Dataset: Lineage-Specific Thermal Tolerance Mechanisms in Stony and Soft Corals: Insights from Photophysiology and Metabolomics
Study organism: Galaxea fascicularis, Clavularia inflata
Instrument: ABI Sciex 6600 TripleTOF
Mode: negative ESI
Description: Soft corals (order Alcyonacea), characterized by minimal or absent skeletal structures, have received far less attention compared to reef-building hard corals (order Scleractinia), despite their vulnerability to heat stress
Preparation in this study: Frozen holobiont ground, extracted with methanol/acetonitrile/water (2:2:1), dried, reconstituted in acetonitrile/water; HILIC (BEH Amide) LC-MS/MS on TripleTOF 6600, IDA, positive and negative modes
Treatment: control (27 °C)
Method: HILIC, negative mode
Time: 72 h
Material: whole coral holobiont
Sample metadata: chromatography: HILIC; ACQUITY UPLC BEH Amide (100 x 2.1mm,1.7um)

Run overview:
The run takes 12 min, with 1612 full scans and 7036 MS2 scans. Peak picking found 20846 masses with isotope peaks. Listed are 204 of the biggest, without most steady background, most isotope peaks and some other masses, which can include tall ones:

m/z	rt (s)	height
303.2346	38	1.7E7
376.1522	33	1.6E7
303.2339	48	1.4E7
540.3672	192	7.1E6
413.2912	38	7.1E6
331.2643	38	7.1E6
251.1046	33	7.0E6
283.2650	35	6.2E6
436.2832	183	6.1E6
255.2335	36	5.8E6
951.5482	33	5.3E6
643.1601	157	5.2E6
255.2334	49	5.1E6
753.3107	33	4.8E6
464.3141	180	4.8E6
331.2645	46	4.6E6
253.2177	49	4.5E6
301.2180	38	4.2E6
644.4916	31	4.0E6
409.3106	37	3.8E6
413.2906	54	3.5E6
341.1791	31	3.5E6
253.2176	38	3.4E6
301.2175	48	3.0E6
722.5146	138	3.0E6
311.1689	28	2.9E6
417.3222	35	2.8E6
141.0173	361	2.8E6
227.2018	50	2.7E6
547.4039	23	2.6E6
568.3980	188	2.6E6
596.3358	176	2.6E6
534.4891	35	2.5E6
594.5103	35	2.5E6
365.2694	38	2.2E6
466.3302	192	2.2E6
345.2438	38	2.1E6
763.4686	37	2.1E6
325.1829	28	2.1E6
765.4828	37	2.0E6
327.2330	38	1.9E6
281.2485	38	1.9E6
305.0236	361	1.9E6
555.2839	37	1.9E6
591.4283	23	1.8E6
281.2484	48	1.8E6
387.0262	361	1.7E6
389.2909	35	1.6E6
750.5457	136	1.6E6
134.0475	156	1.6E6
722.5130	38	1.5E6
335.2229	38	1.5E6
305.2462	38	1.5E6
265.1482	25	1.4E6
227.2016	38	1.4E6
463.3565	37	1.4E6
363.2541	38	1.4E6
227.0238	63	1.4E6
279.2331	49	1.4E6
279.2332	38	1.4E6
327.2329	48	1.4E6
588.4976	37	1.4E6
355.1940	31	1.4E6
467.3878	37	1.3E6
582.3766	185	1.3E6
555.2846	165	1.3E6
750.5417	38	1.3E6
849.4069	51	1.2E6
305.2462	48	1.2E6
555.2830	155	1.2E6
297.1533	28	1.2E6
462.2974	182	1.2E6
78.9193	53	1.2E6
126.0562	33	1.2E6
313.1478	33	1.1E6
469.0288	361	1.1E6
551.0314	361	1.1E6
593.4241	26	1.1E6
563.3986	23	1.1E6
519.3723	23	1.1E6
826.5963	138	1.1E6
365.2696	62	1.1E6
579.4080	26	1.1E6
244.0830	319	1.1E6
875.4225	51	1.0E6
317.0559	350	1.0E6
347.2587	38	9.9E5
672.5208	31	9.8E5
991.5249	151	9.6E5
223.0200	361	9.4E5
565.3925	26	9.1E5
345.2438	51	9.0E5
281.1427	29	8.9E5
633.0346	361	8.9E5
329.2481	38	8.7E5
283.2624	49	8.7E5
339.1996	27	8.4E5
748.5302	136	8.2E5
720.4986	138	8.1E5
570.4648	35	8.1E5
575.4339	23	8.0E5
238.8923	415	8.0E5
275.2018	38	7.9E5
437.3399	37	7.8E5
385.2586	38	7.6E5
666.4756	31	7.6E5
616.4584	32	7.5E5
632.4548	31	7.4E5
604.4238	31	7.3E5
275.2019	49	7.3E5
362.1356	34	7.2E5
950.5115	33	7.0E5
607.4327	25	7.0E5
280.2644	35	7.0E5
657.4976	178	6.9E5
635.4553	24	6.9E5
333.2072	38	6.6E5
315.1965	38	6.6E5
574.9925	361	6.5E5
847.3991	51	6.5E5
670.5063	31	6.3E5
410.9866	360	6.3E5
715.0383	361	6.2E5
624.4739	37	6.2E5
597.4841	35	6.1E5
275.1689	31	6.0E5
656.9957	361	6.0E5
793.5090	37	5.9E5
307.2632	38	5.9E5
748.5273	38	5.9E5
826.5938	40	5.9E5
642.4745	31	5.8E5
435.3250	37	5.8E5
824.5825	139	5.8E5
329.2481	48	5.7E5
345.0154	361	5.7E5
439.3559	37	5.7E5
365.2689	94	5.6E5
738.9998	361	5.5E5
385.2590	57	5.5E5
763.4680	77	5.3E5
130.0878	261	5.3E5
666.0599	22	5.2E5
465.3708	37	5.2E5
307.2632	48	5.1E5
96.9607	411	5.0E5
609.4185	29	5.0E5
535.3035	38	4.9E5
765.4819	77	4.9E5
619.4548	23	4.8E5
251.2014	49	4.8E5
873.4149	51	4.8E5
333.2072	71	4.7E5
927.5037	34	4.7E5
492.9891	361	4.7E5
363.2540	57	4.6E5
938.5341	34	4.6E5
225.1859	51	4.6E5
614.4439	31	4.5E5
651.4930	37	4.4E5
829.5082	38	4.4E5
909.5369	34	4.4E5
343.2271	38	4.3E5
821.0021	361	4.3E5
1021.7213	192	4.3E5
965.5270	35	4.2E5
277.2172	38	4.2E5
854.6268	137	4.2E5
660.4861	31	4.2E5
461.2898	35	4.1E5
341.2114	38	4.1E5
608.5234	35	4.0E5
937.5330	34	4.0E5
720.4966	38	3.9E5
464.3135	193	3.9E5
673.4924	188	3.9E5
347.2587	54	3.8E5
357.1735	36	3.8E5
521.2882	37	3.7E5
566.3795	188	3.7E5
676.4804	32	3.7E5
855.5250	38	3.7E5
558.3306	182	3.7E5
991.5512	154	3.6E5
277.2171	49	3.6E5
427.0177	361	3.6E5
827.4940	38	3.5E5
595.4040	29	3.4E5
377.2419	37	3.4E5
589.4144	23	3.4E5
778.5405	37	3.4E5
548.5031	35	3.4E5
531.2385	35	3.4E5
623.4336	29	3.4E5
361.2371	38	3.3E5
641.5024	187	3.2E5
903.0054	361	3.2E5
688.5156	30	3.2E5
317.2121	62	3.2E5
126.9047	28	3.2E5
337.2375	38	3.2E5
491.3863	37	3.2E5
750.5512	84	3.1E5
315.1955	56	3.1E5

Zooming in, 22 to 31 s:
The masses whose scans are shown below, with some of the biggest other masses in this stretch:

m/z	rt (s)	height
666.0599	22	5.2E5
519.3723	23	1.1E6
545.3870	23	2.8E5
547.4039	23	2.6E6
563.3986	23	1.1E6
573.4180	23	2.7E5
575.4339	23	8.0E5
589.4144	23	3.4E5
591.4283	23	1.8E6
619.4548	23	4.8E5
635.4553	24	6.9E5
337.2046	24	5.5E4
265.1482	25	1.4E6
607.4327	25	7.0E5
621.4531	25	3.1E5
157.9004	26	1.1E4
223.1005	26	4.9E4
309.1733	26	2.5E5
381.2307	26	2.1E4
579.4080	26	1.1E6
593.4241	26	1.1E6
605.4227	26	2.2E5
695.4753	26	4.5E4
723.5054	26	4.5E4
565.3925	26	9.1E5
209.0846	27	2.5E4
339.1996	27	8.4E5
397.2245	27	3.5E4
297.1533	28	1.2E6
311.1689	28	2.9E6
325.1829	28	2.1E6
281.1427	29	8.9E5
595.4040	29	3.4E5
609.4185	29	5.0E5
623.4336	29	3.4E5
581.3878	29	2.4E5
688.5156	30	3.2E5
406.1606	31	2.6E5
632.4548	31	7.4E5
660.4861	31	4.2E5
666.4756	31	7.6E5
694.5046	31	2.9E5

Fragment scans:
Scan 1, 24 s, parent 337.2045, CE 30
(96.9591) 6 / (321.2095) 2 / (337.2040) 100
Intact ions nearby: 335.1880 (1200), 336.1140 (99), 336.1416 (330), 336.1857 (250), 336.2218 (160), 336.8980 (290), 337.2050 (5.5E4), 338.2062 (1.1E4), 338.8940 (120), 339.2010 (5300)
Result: Ion formula probably C16H33O5S-. Another ion of the same compound would help confirm this.
Fragment ions:
  m/z 96.9591 HO4S-
  m/z 337.2040 C16H33O5S- precursor

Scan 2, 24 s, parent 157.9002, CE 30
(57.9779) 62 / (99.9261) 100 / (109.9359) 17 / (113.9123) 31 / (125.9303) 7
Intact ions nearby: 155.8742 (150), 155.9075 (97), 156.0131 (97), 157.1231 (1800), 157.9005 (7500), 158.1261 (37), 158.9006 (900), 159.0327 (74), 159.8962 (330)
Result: Reads as inorganic or metal-containing ion.

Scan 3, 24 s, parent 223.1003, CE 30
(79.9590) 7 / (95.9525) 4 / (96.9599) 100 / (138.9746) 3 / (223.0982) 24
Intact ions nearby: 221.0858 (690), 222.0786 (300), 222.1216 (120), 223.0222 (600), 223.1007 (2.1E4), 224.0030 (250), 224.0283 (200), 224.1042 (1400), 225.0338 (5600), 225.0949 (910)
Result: Ion formula C9H19O4S-; adduct and structure open. Class: Organic sulfuric acids and derivatives.
Fragment ions:
  m/z 96.9599 HO4S-

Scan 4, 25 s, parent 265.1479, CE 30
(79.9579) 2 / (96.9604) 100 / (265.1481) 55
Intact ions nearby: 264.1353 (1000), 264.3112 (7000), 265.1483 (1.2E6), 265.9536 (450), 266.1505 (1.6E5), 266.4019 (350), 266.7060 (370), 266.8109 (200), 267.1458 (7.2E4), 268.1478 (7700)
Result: [M-H]- of C12H26O4S; probably Dodecyl sulfate, CCCCCCCCCCCCOS(=O)(=O)O or a near isomer. Class: Organic sulfuric acids and derivatives.
Fragment ions:
  m/z 96.9604 HO4S-
  m/z 265.1481 C12H25O4S- precursor

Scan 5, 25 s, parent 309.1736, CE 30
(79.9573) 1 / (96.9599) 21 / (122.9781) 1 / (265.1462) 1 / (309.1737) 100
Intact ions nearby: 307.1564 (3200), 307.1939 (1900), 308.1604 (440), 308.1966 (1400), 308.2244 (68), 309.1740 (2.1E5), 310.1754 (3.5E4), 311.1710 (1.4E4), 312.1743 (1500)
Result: [M-H]- of C14H30O5S; probably C12-ae1s (tentative), CCCCCCCCCCCCOCCOS(=O)(=O)O or a near isomer. Class: Organic sulfuric acids and derivatives.
Fragment ions:
  m/z 96.9599 HO4S-
  m/z 309.1737 C14H29O5S- precursor

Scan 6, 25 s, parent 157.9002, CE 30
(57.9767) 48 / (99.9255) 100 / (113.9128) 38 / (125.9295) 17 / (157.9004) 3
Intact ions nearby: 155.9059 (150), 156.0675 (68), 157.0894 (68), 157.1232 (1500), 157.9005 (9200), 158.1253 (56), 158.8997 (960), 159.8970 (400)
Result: Reads as inorganic or metal-containing ion.

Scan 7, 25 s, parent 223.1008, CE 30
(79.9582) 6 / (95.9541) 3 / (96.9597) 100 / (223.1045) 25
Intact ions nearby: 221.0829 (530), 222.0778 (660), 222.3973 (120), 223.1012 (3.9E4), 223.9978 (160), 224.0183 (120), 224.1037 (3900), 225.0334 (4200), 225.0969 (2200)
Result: Ion formula C9H19O4S-; adduct and structure open. Class: Organic sulfuric acids and derivatives.
Fragment ions:
  m/z 96.9597 HO4S-

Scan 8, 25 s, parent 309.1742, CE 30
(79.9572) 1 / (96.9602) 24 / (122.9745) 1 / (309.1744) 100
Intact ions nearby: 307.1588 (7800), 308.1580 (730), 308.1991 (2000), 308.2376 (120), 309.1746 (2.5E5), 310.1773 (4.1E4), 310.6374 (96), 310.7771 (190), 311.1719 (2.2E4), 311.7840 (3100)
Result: [M-H]- of C14H30O5S; probably C12-ae1s (tentative), CCCCCCCCCCCCOCCOS(=O)(=O)O or a near isomer. Class: Organic sulfuric acids and derivatives.
Fragment ions:
  m/z 96.9602 HO4S-
  m/z 309.1744 C14H29O5S- precursor

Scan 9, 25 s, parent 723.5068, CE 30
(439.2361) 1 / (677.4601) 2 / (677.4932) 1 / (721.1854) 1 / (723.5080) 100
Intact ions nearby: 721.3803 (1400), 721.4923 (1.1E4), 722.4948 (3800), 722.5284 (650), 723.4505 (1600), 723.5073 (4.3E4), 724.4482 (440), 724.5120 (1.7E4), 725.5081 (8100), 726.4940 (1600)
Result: Ion formula probably C41H71O10-.
Candidates for C40H70O8 [M+HCOO]-, with the chance of each:
  0.15 Campechic Acid A, CCC(CC(C)CC(C)CC(C)C(=O)O)C(=O)C=C(O)C(C)CC(C)CC=CC(C)C(O)CC1CCC(C)(C2CCC(C)(C(C)O)O2)O1
  0.85 other
Fragment ions:
  m/z 439.2361 C23H35O8-
  m/z 677.4601 C39H65O9-
  m/z 723.5080 C41H71O10- precursor

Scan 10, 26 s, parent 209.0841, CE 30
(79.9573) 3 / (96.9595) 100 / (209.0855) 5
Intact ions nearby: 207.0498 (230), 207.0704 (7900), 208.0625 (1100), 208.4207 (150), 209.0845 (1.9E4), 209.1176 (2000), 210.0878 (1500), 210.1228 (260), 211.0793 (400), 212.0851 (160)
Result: Reads as inorganic or metal-containing ion.

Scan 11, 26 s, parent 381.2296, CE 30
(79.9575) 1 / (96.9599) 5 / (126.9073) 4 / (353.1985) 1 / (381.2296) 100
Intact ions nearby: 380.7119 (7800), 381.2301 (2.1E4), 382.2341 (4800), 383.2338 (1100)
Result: Ion formula probably C18H37O6S-. Another ion of the same compound would help confirm this.
Fragment ions:
  m/z 96.9599 HO4S-
  m/z 353.1985 C16H33O6S-
  m/z 381.2296 C18H37O6S- precursor

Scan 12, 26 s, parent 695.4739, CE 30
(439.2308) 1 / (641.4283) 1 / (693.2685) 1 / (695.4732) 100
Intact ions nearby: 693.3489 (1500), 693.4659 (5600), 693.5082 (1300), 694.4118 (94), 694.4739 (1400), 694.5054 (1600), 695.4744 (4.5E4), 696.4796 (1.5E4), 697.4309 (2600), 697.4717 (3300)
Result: Ion formula probably C39H67O10-. Another ion of the same compound would help confirm this.

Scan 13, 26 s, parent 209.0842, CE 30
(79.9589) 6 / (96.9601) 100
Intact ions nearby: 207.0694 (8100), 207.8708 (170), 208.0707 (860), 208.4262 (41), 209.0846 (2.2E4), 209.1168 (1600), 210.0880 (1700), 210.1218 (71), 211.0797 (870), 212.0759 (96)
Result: Reads as inorganic or metal-containing ion.

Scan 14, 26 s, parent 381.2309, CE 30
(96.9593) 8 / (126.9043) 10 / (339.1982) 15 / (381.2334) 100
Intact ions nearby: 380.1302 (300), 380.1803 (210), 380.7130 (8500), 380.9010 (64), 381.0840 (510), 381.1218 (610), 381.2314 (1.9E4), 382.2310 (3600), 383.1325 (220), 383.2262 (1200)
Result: Ion formula probably C18H37O6S-.

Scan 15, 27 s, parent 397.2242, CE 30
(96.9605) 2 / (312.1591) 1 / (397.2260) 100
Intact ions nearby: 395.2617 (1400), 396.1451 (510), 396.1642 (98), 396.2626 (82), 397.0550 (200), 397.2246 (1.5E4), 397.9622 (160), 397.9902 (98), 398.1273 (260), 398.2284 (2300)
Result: Ion formula probably C18H37O7S-. A better scan would help confirm this.
Candidates for C18H38O7S [M-H]-, with the chance of each:
  0.28 2-[2-(2-dodecoxyethoxy)ethoxy]ethyl hydrogen sulfate, CCCCCCCCCCCCOCCOCCOCCOS(=O)(=O)O
  0.03 9,10,18-trihydroxyoctadecan-8-yl hydrogen sulfate, CCCCCCCC(OS(=O)(=O)O)C(O)C(O)CCCCCCCCO
  0.69 other
Fragment ions:
  m/z 96.9605 HO4S-
  m/z 397.2260 C18H37O7S- precursor

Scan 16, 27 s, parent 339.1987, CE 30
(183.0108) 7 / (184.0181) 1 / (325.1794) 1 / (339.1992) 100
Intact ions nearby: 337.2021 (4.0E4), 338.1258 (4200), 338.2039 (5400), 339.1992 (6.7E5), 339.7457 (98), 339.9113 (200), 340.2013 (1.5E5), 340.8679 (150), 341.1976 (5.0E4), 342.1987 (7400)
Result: Ion formula probably C19H31O3S-. A better scan would help confirm this.

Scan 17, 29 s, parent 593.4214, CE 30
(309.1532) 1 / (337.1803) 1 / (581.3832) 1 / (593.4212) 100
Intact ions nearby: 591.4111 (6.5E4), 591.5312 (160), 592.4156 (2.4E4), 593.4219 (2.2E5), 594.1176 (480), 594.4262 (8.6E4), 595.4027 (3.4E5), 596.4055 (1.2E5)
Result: Ion formula probably C38H57O5-.

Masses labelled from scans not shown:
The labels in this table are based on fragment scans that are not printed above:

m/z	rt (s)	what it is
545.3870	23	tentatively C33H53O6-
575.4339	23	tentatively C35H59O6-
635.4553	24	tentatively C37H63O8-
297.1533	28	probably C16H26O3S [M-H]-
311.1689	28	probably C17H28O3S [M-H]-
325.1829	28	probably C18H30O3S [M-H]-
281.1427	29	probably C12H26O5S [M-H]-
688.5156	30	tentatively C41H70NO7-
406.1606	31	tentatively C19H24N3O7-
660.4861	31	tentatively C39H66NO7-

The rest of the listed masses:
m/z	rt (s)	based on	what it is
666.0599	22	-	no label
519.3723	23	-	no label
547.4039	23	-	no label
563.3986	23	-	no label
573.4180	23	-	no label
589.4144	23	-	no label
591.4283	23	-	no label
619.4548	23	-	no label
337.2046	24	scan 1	tentatively C16H33O5S-
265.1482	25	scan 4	likely Dodecyl sulfate or an isomer, C12H26O4S [M-H]-, usually a lab contaminant
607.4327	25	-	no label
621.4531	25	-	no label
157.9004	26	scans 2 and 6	probably an inorganic or metal-containing ion
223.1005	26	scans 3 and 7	C9H19O4S-
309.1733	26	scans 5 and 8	likely C12-ae1s (tentative) or an isomer, C14H30O5S [M-H]-, usually a lab contaminant
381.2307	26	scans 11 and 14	tentatively C18H37O6S-
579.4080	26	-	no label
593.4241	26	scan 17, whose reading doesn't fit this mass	no label
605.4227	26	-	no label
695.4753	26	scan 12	tentatively C39H67O10-
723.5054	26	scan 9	tentatively C41H71O10-
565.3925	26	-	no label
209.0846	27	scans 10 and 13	probably an inorganic or metal-containing ion
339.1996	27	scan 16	tentatively C19H31O3S-
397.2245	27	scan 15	tentatively C18H37O7S-
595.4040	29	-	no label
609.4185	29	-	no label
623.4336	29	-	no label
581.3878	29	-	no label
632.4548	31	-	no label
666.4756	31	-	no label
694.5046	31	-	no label